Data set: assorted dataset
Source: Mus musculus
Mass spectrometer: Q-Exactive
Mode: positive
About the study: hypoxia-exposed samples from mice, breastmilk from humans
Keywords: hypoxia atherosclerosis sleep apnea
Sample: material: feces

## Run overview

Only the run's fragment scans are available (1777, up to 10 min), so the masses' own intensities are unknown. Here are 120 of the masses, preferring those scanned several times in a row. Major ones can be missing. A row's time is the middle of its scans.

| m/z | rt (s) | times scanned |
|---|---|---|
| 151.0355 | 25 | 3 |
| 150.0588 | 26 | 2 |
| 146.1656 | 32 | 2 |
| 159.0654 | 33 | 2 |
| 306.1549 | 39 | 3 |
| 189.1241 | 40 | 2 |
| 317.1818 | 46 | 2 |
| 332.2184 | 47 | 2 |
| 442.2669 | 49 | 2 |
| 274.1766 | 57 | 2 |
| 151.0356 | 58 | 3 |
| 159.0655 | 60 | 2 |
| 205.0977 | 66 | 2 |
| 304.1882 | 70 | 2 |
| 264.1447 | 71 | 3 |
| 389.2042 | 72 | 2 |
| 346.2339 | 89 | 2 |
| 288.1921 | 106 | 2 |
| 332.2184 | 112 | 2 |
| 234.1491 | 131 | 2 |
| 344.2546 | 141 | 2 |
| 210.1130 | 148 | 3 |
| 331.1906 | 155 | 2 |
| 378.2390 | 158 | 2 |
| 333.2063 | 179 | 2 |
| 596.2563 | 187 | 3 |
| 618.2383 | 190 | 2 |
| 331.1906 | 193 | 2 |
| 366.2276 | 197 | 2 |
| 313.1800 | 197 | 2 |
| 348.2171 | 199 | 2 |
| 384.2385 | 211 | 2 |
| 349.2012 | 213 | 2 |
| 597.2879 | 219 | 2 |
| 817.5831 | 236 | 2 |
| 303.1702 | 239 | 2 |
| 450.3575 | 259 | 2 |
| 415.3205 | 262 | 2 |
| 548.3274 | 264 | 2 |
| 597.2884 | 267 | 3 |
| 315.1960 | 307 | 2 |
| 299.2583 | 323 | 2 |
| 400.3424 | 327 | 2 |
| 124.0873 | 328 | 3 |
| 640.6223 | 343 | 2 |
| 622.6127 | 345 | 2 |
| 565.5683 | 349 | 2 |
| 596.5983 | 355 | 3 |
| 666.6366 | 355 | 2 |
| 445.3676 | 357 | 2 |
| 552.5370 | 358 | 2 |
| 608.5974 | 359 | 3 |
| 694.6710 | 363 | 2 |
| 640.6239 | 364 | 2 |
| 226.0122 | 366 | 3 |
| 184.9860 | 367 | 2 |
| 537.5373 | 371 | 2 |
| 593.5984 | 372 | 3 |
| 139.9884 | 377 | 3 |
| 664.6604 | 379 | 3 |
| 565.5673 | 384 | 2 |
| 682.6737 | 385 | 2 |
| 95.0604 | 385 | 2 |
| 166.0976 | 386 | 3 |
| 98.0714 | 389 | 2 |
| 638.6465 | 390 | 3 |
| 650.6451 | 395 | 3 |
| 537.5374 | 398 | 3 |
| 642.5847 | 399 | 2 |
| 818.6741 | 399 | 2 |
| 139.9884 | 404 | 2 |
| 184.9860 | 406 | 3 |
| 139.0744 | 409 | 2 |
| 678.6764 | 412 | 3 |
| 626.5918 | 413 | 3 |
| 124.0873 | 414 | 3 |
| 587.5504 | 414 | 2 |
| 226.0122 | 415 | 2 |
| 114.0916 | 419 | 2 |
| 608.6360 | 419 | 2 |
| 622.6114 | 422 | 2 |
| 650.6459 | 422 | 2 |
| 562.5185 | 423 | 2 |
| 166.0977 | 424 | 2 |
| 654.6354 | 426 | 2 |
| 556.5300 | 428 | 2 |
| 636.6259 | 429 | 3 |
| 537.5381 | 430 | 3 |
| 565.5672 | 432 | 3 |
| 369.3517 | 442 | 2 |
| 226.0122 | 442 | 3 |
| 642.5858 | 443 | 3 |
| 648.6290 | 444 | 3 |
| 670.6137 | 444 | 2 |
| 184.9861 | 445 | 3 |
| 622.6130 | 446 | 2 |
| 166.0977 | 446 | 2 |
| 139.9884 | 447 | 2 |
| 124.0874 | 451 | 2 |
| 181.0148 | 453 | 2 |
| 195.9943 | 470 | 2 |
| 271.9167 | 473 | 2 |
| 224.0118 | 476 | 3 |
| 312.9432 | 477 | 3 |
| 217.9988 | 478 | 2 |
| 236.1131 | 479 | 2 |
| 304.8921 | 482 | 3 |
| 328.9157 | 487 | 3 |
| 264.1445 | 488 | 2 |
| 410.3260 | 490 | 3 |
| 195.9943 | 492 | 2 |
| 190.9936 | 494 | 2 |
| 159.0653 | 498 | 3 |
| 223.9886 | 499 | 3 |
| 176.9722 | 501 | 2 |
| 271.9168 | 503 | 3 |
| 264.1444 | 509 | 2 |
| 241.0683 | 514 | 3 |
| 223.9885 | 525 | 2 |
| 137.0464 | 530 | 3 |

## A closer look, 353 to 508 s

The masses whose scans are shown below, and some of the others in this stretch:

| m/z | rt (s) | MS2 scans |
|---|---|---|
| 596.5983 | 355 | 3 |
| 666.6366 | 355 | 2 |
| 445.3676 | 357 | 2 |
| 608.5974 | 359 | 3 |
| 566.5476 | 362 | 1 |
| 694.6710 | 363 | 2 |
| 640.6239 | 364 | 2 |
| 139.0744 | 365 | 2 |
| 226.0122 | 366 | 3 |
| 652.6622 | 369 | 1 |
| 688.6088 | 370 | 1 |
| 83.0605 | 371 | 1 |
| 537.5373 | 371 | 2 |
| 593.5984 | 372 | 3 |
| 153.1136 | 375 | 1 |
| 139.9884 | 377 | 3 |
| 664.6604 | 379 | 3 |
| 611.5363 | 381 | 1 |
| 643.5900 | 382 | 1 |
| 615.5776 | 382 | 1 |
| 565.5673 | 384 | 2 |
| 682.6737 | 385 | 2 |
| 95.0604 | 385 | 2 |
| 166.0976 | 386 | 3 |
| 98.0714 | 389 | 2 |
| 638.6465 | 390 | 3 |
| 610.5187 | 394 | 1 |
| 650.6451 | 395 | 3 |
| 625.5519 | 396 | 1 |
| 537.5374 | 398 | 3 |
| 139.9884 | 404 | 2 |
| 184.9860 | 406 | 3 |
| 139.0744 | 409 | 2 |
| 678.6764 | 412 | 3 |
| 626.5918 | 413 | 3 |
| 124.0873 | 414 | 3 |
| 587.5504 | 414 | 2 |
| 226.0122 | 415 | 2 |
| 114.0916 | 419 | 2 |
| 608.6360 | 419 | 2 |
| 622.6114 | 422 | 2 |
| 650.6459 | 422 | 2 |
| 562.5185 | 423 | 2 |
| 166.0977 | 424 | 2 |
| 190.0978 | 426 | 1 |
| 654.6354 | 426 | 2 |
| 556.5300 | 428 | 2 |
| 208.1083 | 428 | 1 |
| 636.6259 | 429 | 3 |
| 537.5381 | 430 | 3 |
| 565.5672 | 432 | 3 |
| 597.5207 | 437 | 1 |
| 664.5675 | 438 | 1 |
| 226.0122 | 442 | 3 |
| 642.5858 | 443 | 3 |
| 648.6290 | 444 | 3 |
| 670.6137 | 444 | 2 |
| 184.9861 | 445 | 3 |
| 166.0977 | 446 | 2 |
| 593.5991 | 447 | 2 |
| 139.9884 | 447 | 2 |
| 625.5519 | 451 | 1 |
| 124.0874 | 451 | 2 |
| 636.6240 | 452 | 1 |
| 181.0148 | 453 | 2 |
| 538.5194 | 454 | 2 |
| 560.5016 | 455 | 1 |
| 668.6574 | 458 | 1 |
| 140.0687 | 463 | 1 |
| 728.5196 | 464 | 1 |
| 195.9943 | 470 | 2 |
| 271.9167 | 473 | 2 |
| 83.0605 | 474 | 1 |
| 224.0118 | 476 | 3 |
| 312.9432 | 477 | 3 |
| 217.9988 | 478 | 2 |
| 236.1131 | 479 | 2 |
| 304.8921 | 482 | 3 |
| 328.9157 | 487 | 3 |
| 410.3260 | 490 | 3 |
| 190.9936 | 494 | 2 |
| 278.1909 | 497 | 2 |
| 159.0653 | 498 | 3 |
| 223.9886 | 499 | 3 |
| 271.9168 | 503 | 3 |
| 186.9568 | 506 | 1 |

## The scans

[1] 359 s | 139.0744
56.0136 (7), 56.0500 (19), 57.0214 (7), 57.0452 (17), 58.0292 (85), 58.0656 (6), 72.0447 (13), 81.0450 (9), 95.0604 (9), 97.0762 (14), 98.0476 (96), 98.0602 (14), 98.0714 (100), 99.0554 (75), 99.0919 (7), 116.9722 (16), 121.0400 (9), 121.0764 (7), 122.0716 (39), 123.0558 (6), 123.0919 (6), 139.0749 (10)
Low-mass fragments fit 123.0558 C6H7N2O+, 122.0716 C6H8N3+, 99.0554 C4H7N2O+, 98.0714 C4H8N3+, 98.0602 C5H8NO+, 97.0762 C5H9N2+, 95.0604 C5H7N2+, 81.0450 C4H5N2+, 72.0447 C3H6NO+, 58.0656 C3H8N+. No formula scored well. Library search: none.

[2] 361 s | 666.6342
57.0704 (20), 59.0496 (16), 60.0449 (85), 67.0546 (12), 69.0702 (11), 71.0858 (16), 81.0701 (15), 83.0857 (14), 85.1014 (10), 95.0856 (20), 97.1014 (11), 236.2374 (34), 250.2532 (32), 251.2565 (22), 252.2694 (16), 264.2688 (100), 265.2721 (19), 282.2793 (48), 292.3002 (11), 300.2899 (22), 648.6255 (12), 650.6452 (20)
Mass differences fit H2O to 648.6255. Low-mass fragments fit 97.1014 C7H13+, 95.0856 C7H11+, 85.1014 C6H13+, 83.0857 C6H11+, 81.0701 C6H9+, 71.0858 C5H11+, 69.0702 C5H9+, 67.0546 C5H7+, 60.0449 C2H6NO+, 59.0496 C3H7O+, 57.0704 C4H9+. No formula scored well. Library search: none.

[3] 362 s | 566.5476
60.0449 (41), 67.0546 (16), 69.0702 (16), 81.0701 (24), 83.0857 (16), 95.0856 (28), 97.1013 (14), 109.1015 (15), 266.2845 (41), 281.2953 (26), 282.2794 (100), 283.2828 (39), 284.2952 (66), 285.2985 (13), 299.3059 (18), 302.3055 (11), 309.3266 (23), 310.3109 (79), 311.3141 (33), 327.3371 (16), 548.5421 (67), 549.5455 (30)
Low-mass fragments fit 109.1015 C8H13+, 97.1013 C7H13+, 95.0856 C7H11+, 83.0857 C6H11+, 81.0701 C6H9+, 69.0702 C5H9+, 67.0546 C5H7+, 60.0449 C2H6NO+. No formula scored well. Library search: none.

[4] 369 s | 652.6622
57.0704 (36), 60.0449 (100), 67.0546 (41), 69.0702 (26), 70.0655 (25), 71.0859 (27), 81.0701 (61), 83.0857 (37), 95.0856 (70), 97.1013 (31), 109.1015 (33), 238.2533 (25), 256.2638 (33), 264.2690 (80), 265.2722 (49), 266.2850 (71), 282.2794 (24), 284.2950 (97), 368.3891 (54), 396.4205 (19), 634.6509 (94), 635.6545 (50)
Tentatively the lipid Cer 42:0;O2 (C42H85NO3, [M+H]+).
Annotated peaks: 57.0704: C4H9+; 60.0449: C2H6NO+; 67.0546: C5H7+; 69.0702: C5H9+; 70.0655: C4H8N+; 71.0859: C5H11+; 81.0701: C6H9+; 83.0857: C6H11+; 95.0856: C7H11+; 97.1013: C7H13+; 109.1015: C8H13+; 238.2533: C16H32N+; 256.2638: C16H34NO+; 264.2690: C18H34N+; 266.2850: C18H36N+; 282.2794: C18H36NO+; 284.2950: C18H38NO+; 368.3891: C24H50NO+; 396.4205: C26H54NO+; 634.6509: C42H84NO2+ loss of H2O

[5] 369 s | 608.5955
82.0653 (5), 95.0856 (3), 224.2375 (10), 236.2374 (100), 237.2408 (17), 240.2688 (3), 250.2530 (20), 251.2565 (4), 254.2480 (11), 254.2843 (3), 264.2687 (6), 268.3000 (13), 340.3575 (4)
Likely formula C39H77NO3 ([M+H]+, ion C39H78NO3+). Class: Sphingolipids.
Annotated peaks: 82.0653: C5H8N+; 224.2375: C15H30N+; 236.2374: C16H30N+; 250.2530: C17H32N+; 254.2480: C16H32NO+; 264.2687: C18H34N+; 268.3000: C18H38N+

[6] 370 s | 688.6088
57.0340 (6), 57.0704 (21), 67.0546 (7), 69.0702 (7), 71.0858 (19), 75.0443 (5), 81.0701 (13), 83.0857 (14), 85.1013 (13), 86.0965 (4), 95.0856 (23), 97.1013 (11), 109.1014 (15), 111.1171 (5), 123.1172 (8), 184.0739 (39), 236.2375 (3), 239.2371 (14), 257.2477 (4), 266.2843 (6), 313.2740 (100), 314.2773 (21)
Low-mass fragments fit 123.1172 C9H15+, 109.1014 C8H13+, 97.1013 C7H13+, 95.0856 C7H11+, 85.1013 C6H13+, 83.0857 C6H11+, 81.0701 C6H9+, 75.0443 C3H7O2+, 71.0858 C5H11+, 69.0702 C5H9+, 67.0546 C5H7+, 57.0704 C4H9+, 57.0340 C3H5O+. No formula scored well. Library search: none.

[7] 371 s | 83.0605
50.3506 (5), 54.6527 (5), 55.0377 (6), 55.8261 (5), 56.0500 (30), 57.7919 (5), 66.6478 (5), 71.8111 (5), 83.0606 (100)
Likely formula C4H6N2 ([M+H]+, ion C4H7N2+).

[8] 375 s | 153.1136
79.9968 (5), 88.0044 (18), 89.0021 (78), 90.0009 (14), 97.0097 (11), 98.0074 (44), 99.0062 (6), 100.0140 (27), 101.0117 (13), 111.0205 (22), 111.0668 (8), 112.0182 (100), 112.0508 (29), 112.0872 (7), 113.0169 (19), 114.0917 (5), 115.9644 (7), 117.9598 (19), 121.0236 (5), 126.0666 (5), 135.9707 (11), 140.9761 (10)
Best ion formula, uncertain: C7H13N4+. The call may need more than this one scan. Much of the strong signal is not assigned to this ion.

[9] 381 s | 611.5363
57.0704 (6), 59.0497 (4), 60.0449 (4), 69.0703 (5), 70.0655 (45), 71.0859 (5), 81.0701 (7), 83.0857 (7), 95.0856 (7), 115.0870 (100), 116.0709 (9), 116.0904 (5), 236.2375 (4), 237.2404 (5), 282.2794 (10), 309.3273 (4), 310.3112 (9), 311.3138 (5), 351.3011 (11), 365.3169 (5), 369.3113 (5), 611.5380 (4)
Tentatively 5-amino-2-(9-tridecanoyloxyoctadecanoylamino)pentanoic acid, CCCCCCCCCCCCC(=O)OC(CCCCCCCCC)CCCCCCCC(=O)NC(CCCN)C(=O)O or a related isomer (C36H70N2O5, [M+H]+). Class: Carboxylic acids and derivatives.
Annotated peaks: 57.0704: C4H9+; 59.0497: C3H7O+; 60.0449: C2H6NO+; 69.0703: C5H9+; 70.0655: C4H8N+; 71.0859: C5H11+; 81.0701: C6H9+; 83.0857: C6H11+; 95.0856: C7H11+; 115.0870: C5H11N2O+; 116.0709: C5H10NO2+; 236.2375: C16H30N+; 282.2794: C18H36NO+; 309.3273: C20H41N2+; 310.3112: C20H40NO+; 351.3011: C21H39N2O2+; 365.3169: C22H41N2O2+; 369.3113: C21H41N2O3+; 611.5380: precursor

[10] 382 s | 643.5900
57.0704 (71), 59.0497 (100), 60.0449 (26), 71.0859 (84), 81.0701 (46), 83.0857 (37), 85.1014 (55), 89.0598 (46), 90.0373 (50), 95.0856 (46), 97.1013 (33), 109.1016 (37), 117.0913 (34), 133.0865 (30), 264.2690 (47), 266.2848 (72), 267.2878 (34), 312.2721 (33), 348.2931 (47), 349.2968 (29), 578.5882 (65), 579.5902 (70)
Best ion formula, uncertain: C39H80NO3S+. The selected precursor is its M+1 isotope peak.

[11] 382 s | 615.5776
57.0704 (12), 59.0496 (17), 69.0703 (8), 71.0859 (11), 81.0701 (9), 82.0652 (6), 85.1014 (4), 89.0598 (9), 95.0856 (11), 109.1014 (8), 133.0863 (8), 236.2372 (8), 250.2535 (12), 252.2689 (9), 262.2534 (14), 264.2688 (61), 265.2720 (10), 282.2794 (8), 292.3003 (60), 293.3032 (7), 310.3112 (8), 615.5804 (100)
Tentatively CCCCCCCCCCCCCCCCCC(=O)NCCNC(=O)CCCCCCCCCCCCCCCCC or a related isomer (C38H76N2O2, [M+Na]+). This ion alone may not settle the call.
Annotated peaks: 57.0704: C4H9+; 59.0496: C3H7O+; 69.0703: C5H9+; 71.0859: C5H11+; 81.0701: C6H9+; 82.0652: C5H8N+; 85.1014: C6H13+; 95.0856: C7H11+; 109.1014: C8H13+; 236.2372: C16H30N+; 250.2535: C17H32N+; 252.2689: C17H34N+; 262.2534: C18H32N+; 264.2688: C18H34N+; 282.2794: C18H36NO+; 292.3003: C20H38N+; 310.3112: C20H40NO+; 615.5804: precursor

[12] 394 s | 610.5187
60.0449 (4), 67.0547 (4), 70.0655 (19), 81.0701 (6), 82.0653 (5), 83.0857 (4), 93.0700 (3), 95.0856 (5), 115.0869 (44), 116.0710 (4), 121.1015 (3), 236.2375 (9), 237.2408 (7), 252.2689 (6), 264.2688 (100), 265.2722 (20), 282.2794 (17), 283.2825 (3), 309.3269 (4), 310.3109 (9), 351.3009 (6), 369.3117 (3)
Best ion formula, uncertain: C40H68NO3+.
Annotated peaks: 70.0655: C4H8N+; 81.0701: C6H9+; 82.0653: C5H8N+; 95.0856: C7H11+; 116.0710: C5H10NO2+; 236.2375: C16H30N+; 252.2689: C17H34N+; 264.2688: C18H34N+; 282.2794: C18H36NO+; 310.3109: C20H40NO+

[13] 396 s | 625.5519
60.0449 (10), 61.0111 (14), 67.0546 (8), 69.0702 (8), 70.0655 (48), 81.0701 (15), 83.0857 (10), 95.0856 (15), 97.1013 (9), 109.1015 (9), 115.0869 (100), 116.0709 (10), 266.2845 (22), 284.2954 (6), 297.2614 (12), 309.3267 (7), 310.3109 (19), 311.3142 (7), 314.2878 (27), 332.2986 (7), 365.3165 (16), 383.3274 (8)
Tentatively CCCCCCCCCCCCCCCCCC(=O)OC(CCCCCC)CCCCCCC(=O)NC(CCCN)C(=O)O or a related isomer (C37H72N2O5, [M+H]+). Class: Carboxylic acids and derivatives.
Annotated peaks: 60.0449: C2H6NO+; 67.0546: C5H7+; 69.0702: C5H9+; 70.0655: C4H8N+; 81.0701: C6H9+; 83.0857: C6H11+; 95.0856: C7H11+; 97.1013: C7H13+; 109.1015: C8H13+; 115.0869: C5H11N2O+; 116.0709: C5H10NO2+; 266.2845: C18H36N+; 284.2954: C18H38NO+; 309.3267: C20H41N2+; 310.3109: C20H40NO+; 365.3165: C22H41N2O2+; 383.3274: C22H43N2O3+

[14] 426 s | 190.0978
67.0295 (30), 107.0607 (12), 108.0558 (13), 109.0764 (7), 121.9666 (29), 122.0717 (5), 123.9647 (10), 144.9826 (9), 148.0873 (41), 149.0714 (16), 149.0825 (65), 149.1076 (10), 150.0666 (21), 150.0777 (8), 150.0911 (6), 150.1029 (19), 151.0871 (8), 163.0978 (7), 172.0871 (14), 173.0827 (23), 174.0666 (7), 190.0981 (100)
Best ion formula, uncertain: C10H12N3O+. The call may need more than this one scan.
Annotated peaks: 67.0295: C3H3N2+; 107.0607: C6H7N2+ loss of C4H5NO; 108.0558: C5H6N3+ loss of C5H6O; 109.0764: C6H9N2+ loss of C4H3NO; 122.0717: C6H8N3+ loss of C4H4O; 148.0873: C8H10N3+ loss of C2H2O; 149.0714: C8H9N2O+ loss of C2H3N; 150.0666: C7H8N3O+ loss of C3H4; 150.0911: C9H12NO+ loss of CN2; 151.0871: C8H11N2O+ loss of C2HN; 172.0871: C10H10N3+ loss of H2O; 174.0666: C9H8N3O+ loss of CH4; 190.0981: precursor

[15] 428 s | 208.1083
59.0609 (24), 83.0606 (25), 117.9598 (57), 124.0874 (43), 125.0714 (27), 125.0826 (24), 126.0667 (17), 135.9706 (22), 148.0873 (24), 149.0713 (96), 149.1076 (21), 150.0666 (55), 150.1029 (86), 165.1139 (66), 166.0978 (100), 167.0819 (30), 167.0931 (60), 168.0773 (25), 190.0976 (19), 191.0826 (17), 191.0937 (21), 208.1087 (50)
Best ion formula, uncertain: C10H14N3O2+. The call may need more than this one scan.
Annotated peaks: 59.0609: C2H7N2+; 83.0606: C4H7N2+; 124.0874: C6H10N3+ loss of C4H4O2; 125.0714: C6H9N2O+ loss of C4H5NO; 126.0667: C5H8N3O+ loss of C5H6O; 148.0873: C8H10N3+ loss of C2H4O2; 149.0713: C8H9N2O+ loss of C2H5NO; 149.1076: C9H13N2+ loss of CHNO2; 150.0666: C7H8N3O+ loss of C3H6O; 150.1029: C8H12N3+ loss of C2H2O2; 166.0978: C8H12N3O+ loss of C2H2O; 167.0819: C8H11N2O2+ loss of C2H3N; 168.0773: C7H10N3O2+ loss of C3H4; 190.0976: C10H12N3O+ loss of H2O; 191.0826: C10H11N2O2+ loss of NH3; 208.1087: precursor

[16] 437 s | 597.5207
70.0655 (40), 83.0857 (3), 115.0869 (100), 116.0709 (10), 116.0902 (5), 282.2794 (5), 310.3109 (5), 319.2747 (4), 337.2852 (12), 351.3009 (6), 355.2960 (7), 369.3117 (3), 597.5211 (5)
Likely formula C35H68N2O5 ([M+H]+, ion C35H69N2O5+). Class: Carboxylic acids and derivatives.
Annotated peaks: 70.0655: C4H8N+; 115.0869: C5H11N2O+; 116.0709: C5H10NO2+; 282.2794: C18H36NO+; 310.3109: C20H40NO+; 337.2852: C20H37N2O2+; 351.3009: C21H39N2O2+; 355.2960: C20H39N2O3+; 597.5211: precursor
Possible structures for C35H68N2O5 [M+H]+ (probability): 0.10 CCCCCCCCCCCCC(CC(=O)NC(CCCN)C(=O)O)OC(=O)CCCCCCCCCCCC(C)C (in silico); 0.05 CC(C)CCCCCCCCCCCC(=O)OC(CCCCCCCCCC(C)C)CC(=O)NC(CCCN)C(=O)O (in silico); 0.03 CCCCCCCCCCCCCCC(=O)OC(CCCCCCC)CCCCCCC(=O)NC(CCCN)C(=O)O; 0.03 5-amino-2-(9-undecanoyloxynonadecanoylamino)pentanoic acid, CCCCCCCCCCC(=O)OC(CCCCCCCCCC)CCCCCCCC(=O)NC(CCCN)C(=O)O; 0.79 not listed

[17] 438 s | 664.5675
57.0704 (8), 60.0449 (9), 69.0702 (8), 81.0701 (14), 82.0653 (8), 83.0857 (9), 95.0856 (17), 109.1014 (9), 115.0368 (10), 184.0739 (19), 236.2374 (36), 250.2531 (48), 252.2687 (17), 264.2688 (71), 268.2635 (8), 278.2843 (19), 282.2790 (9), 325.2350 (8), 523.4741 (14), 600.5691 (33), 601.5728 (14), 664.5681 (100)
Best ion formula, uncertain: C39H79NNaO3S+. This ion alone may not settle the call.
Annotated peaks: 57.0704: C4H9+; 60.0449: C2H6NO+; 69.0702: C5H9+; 81.0701: C6H9+; 82.0653: C5H8N+; 83.0857: C6H11+; 95.0856: C7H11+; 109.1014: C8H13+; 115.0368: C3H8NaO3+; 236.2374: C16H30N+; 250.2531: C17H32N+; 252.2687: C17H34N+; 264.2688: C18H34N+; 268.2635: C17H34NO+; 278.2843: C19H36N+; 282.2790: C18H36NO+; 600.5691: C38H75NNaO2+ loss of CH4OS; 664.5681: precursor

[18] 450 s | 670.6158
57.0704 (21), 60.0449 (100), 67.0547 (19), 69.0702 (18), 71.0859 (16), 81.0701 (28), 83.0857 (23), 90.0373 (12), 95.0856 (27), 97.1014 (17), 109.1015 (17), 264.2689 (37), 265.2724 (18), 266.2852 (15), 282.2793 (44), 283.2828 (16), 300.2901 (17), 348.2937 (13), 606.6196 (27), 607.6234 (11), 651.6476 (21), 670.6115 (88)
Ranked ion formulas (unconfirmed): C44H80NO3+ 0.74. The first would be C44H79NO3 as [M+H]+. If C44H80NO3+: assigned ions: 300.2901 C18H38NO2+, 282.2793 C18H36NO+, 266.2852 C18H36N+, 264.2689 C18H34N+, 109.1015 C8H13+, 97.1014 C7H13+, 95.0856 C7H11+, 83.0857 C6H11+, 81.0701 C6H9+, 71.0859 C5H11+, 69.0702 C5H9+, 67.0547 C5H7+, 60.0449 C2H6NO+, 57.0704 C4H9+. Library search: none.

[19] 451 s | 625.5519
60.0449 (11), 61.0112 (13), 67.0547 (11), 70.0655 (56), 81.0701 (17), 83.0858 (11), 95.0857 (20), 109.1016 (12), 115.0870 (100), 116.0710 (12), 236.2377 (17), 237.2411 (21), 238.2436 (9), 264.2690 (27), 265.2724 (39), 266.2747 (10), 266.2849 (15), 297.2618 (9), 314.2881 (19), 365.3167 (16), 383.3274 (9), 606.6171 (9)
Tentatively 5-amino-2-(9-decanoyloxydocosanoylamino)pentanoic acid, CCCCCCCCCCCCCC(CCCCCCCC(=O)NC(CCCN)C(=O)O)OC(=O)CCCCCCCCC or a related isomer (C37H72N2O5, [M+H]+). Class: Carboxylic acids and derivatives.
Annotated peaks: 60.0449: C2H6NO+; 67.0547: C5H7+; 70.0655: C4H8N+; 81.0701: C6H9+; 83.0858: C6H11+; 95.0857: C7H11+; 109.1016: C8H13+; 115.0870: C5H11N2O+; 116.0710: C5H10NO2+; 236.2377: C16H30N+; 264.2690: C18H34N+; 266.2849: C18H36N+; 365.3167: C22H41N2O2+; 383.3274: C22H43N2O3+
Possible structures for C37H72N2O5 [M+H]+ (probability): 0.05 5-amino-2-(9-decanoyloxydocosanoylamino)pentanoic acid, CCCCCCCCCCCCCC(CCCCCCCC(=O)NC(CCCN)C(=O)O)OC(=O)CCCCCCCCC; 0.05 5-amino-2-(9-tridecanoyloxynonadecanoylamino)pentanoic acid, CCCCCCCCCCCCC(=O)OC(CCCCCCCCCC)CCCCCCCC(=O)NC(CCCN)C(=O)O; 0.05 5-amino-2-(9-dodecanoyloxyicosanoylamino)pentanoic acid, CCCCCCCCCCCC(=O)OC(CCCCCCCCCCC)CCCCCCCC(=O)NC(CCCN)C(=O)O; 0.04 CCCCCCCCCCCCCCCC(=O)OC(CCCCCCCC)CCCCCCC(=O)NC(CCCN)C(=O)O; 0.04 CCCCCCCCCCCCCC(=O)OC(CCCCCCCCC)CCCCCCCC(=O)NC(CCCN)C(=O)O; 0.77 not listed

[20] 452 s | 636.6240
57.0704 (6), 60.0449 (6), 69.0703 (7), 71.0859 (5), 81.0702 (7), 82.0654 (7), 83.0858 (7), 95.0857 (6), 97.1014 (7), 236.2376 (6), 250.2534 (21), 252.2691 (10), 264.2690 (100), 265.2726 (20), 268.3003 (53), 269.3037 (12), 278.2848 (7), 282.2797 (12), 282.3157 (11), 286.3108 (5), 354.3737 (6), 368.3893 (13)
Low-mass fragments fit 97.1014 C7H13+, 95.0857 C7H11+, 83.0858 C6H11+, 82.0654 C5H8N+, 81.0702 C6H9+, 69.0703 C5H9+, 60.0449 C2H6NO+, 57.0704 C4H9+. No formula scored well. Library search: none.

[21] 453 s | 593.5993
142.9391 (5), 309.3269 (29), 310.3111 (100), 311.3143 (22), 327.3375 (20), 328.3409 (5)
Likely CCCCCCCCCCCCCCCCCC(=O)NCCNC(=O)CCCCCCCCCCCCCCCCC or a close isomer (C38H76N2O2, [M+H]+). Class: Fatty Acyls.
Annotated peaks: 309.3269: C20H41N2+; 310.3111: C20H40NO+; 327.3375: C20H43N2O+

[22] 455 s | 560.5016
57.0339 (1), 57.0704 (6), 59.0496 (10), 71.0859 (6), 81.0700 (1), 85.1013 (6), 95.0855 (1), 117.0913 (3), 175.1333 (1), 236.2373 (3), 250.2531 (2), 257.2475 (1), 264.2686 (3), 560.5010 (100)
Best ion formula, uncertain: C34H67NNaO3+.
Annotated peaks: 57.0339: C3H5O+; 57.0704: C4H9+; 59.0496: C3H7O+; 71.0859: C5H11+; 81.0700: C6H9+; 85.1013: C6H13+; 95.0855: C7H11+; 117.0913: C6H13O2+; 175.1333: C9H19O3+; 236.2373: C16H30N+; 250.2531: C17H32N+; 257.2475: C16H33O2+; 264.2686: C18H34N+; 560.5010: precursor

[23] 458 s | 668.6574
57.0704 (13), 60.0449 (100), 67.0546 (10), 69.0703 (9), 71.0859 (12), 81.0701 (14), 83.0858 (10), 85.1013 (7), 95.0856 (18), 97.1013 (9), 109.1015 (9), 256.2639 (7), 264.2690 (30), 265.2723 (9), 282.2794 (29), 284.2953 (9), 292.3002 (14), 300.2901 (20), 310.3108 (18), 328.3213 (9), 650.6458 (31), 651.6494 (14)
Probably Cer 42:0;O3, C42H85NO4, as [M+H]+.
Annotated peaks: 57.0704: C4H9+; 60.0449: C2H6NO+; 67.0546: C5H7+; 69.0703: C5H9+; 71.0859: C5H11+; 81.0701: C6H9+; 83.0858: C6H11+; 85.1013: C6H13+; 95.0856: C7H11+; 97.1013: C7H13+; 109.1015: C8H13+; 256.2639: C16H34NO+; 264.2690: C18H34N+; 282.2794: C18H36NO+; 284.2953: C18H38NO+; 292.3002: C20H38N+; 300.2901: C18H38NO2+; 310.3108: C20H40NO+; 328.3213: C20H42NO2+; 650.6458: C42H84NO3+ loss of H2O

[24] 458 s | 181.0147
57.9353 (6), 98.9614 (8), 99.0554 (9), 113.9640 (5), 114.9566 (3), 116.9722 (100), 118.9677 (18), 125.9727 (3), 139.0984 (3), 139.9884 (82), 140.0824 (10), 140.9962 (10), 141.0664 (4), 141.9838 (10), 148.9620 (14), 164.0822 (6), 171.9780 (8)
Reads as inorganic or metal-containing ion.

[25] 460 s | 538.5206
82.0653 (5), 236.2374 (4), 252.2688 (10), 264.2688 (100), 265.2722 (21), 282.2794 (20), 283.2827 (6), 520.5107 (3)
[M+H]+ of Cer 18:1;O2/16:0, C34H67NO3 (rule-based lipid annotation).
Annotated peaks: 82.0653: C5H8N+; 236.2374: C16H30N+; 252.2688: C17H34N+; 264.2688: C18H34N+; 282.2794: C18H36NO+

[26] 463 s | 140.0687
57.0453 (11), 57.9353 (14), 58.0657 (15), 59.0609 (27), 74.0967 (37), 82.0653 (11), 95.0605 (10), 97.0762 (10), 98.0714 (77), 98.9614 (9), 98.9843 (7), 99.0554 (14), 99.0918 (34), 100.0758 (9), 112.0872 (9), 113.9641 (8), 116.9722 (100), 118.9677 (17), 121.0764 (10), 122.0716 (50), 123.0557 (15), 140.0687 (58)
Low-mass fragments fit 100.0758 C5H10NO+, 99.0554 C4H7N2O+, 98.0714 C4H8N3+, 95.0605 C5H7N2+, 59.0609 C2H7N2+, 58.0657 C3H8N+. No formula scored well. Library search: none.

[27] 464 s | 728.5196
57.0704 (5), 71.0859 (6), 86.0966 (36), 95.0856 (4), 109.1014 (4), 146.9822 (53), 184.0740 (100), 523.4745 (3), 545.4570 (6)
Best ion formula, uncertain: C38H76NNaO8P+. Class: Glycerophospholipids.
Annotated peaks: 57.0704: C4H9+; 71.0859: C5H11+; 86.0966: C5H12N+; 146.9822: C2H5NaO4P+

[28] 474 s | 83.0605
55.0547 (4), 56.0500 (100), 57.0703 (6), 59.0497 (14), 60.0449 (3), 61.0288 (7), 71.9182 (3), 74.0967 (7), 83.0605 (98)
[M+H]+ of C4H6N2; best candidate, uncertain: Fomepizole, Cc1cn[nH]c1. Class: Azoles.
Annotated peaks: 56.0500: C3H6N+ loss of HCN; 83.0605: precursor
Possible structures for C4H6N2 [M+H]+ (probability): 0.62 Fomepizole, Cc1cn[nH]c1; 0.06 4-methylimidazole, Cc1cnc[nH]1; 0.32 not listed

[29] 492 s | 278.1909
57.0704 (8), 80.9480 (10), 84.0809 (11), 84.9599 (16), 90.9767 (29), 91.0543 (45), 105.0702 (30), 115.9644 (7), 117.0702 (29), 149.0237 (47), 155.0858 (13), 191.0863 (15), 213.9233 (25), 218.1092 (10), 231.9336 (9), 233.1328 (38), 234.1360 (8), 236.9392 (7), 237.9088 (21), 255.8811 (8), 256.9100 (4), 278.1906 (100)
Composition C20H24N+; not identified further. Class: Dibenzocycloheptenes.
Annotated peaks: 57.0704: C4H9+; 84.0809: C5H10N+; 91.0543: C7H7+; 105.0702: C8H9+; 117.0702: C9H9+; 155.0858: C12H11+; 191.0863: C15H11+ loss of C5H13N; 218.1092: C17H14+•; 233.1328: C18H17+ loss of C2H7N; 278.1906: precursor

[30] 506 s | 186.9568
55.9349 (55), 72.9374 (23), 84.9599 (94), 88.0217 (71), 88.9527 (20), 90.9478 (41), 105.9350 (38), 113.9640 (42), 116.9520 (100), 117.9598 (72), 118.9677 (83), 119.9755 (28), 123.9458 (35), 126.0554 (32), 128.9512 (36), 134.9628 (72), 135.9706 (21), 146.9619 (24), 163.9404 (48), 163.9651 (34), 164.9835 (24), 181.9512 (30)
Reads as inorganic or metal-containing ion.

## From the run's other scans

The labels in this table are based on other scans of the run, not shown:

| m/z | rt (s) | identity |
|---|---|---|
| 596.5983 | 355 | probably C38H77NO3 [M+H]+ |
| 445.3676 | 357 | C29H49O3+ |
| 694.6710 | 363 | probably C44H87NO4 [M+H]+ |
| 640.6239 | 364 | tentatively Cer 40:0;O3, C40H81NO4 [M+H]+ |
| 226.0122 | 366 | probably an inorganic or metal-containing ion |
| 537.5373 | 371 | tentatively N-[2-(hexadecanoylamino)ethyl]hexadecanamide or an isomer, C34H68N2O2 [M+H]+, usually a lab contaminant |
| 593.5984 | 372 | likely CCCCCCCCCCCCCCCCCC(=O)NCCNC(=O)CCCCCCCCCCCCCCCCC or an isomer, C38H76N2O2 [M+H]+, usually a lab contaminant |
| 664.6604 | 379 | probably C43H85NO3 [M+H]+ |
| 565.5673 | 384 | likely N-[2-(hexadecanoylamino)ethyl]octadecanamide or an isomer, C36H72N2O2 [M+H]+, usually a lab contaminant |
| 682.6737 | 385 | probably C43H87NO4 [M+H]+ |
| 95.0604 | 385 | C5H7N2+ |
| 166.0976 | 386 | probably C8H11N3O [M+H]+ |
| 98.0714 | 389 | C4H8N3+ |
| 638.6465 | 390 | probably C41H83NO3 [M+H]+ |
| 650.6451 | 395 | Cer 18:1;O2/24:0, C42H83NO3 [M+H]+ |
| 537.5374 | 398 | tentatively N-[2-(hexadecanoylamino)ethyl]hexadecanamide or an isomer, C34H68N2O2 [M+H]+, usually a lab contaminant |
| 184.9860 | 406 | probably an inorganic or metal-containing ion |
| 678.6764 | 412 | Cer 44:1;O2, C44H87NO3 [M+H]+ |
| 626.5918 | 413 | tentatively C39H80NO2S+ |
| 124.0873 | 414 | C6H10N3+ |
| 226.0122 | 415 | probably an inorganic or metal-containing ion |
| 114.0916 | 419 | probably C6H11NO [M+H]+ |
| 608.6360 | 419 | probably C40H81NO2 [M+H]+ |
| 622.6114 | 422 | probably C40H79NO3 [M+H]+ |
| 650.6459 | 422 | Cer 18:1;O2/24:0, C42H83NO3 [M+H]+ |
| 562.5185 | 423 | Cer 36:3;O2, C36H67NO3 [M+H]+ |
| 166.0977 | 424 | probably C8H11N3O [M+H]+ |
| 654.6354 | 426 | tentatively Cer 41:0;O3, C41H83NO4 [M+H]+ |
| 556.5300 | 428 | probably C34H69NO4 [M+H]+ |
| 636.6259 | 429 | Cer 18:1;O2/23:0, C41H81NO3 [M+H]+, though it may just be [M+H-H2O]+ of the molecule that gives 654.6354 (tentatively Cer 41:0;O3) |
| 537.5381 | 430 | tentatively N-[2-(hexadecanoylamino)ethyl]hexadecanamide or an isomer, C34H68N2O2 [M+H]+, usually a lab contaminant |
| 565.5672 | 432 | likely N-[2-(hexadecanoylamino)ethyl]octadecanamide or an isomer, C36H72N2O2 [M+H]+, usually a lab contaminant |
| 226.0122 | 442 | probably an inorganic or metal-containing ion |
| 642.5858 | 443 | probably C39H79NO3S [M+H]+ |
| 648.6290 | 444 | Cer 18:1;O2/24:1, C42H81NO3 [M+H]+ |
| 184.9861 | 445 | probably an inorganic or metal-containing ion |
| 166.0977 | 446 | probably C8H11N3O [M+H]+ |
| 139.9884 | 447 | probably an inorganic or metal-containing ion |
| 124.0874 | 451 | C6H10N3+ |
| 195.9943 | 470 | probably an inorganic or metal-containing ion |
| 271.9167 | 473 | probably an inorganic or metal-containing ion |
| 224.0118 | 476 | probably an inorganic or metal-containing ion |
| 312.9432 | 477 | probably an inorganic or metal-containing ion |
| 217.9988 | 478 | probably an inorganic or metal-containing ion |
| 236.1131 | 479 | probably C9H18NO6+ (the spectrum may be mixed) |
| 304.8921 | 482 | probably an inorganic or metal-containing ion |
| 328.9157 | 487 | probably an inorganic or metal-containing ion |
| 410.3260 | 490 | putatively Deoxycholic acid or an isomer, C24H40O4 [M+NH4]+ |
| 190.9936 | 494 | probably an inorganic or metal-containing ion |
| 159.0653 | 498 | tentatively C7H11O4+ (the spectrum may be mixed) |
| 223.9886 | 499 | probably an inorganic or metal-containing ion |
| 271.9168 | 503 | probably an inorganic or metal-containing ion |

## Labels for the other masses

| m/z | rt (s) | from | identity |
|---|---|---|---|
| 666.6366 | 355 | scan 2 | unknown |
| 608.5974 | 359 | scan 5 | probably C39H77NO3 [M+H]+ |
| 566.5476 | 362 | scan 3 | unknown |
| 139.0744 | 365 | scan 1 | unknown |
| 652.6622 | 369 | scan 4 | tentatively Cer 42:0;O2, C42H85NO3 [M+H]+ |
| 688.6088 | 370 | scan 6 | unknown |
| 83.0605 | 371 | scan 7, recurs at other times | probably C4H6N2 [M+H]+ (perhaps background, or a peak's tail) |
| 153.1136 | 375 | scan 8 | tentatively C7H13N4+ (the spectrum may be mixed) |
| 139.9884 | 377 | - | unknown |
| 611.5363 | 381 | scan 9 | tentatively 5-amino-2-(9-tridecanoyloxyoctadecanoylamino)pentanoic acid or an isomer, C36H70N2O5 [M+H]+ |
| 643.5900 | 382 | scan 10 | perhaps an isotope peak of C39H80NO3S+ |
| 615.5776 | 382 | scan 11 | tentatively CCCCCCCCCCCCCCCCCC(=O)NCCNC(=O)CCCCCCCCCCCCCCCCC or an isomer, C38H76N2O2 [M+Na]+, usually a lab contaminant |
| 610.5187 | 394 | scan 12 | tentatively C40H68NO3+ |
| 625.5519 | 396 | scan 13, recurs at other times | tentatively CCCCCCCCCCCCCCCCCC(=O)OC(CCCCCC)CCCCCCC(=O)NC(CCCN)C(=O)O or an isomer, C37H72N2O5 [M+H]+ (perhaps background, or a peak's tail) |
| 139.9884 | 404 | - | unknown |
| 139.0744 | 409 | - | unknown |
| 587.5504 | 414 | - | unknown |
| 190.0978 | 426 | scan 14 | tentatively C10H12N3O+ |
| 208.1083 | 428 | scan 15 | tentatively C10H14N3O2+ |
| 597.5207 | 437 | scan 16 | probably C35H68N2O5 [M+H]+ |
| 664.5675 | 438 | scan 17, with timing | probably [M+Na]+ of the molecule that gives 642.5858 (C39H79NO3S) |
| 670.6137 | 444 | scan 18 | unknown |
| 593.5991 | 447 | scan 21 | likely CCCCCCCCCCCCCCCCCC(=O)NCCNC(=O)CCCCCCCCCCCCCCCCC or an isomer, C38H76N2O2 [M+H]+, usually a lab contaminant |
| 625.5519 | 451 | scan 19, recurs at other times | tentatively 5-amino-2-(9-decanoyloxydocosanoylamino)pentanoic acid or an isomer, C37H72N2O5 [M+H]+ (perhaps background, or a peak's tail) |
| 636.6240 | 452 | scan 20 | unknown |
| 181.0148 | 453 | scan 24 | probably an inorganic or metal-containing ion |
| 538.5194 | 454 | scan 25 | Cer 18:1;O2/16:0, C34H67NO3 [M+H]+ |
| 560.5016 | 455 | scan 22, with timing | probably [M+Na]+ of the molecule that gives 538.5194 (Cer 18:1;O2/16:0) |
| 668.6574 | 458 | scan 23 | likely Cer 42:0;O3, C42H85NO4 [M+H]+ |
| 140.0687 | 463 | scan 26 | unknown |
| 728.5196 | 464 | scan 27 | tentatively C38H76NNaO8P+ |
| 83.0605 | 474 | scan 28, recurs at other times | tentatively Fomepizole, C4H6N2 [M+H]+ (perhaps background, or a peak's tail) |
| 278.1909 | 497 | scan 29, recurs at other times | C20H24N+ (perhaps background, or a peak's tail) |
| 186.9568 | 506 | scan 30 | probably an inorganic or metal-containing ion |

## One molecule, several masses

- At 443 s, 2 masses probably come from one molecule, C39H79NO3S: 642.5858 [M+H]+ and 664.5675 [M+Na]+.
- At 454 s, 2 masses probably come from one molecule, Cer 18:1;O2/16:0 (C34H67NO3): 538.5194 [M+H]+ and 560.5016 [M+Na]+.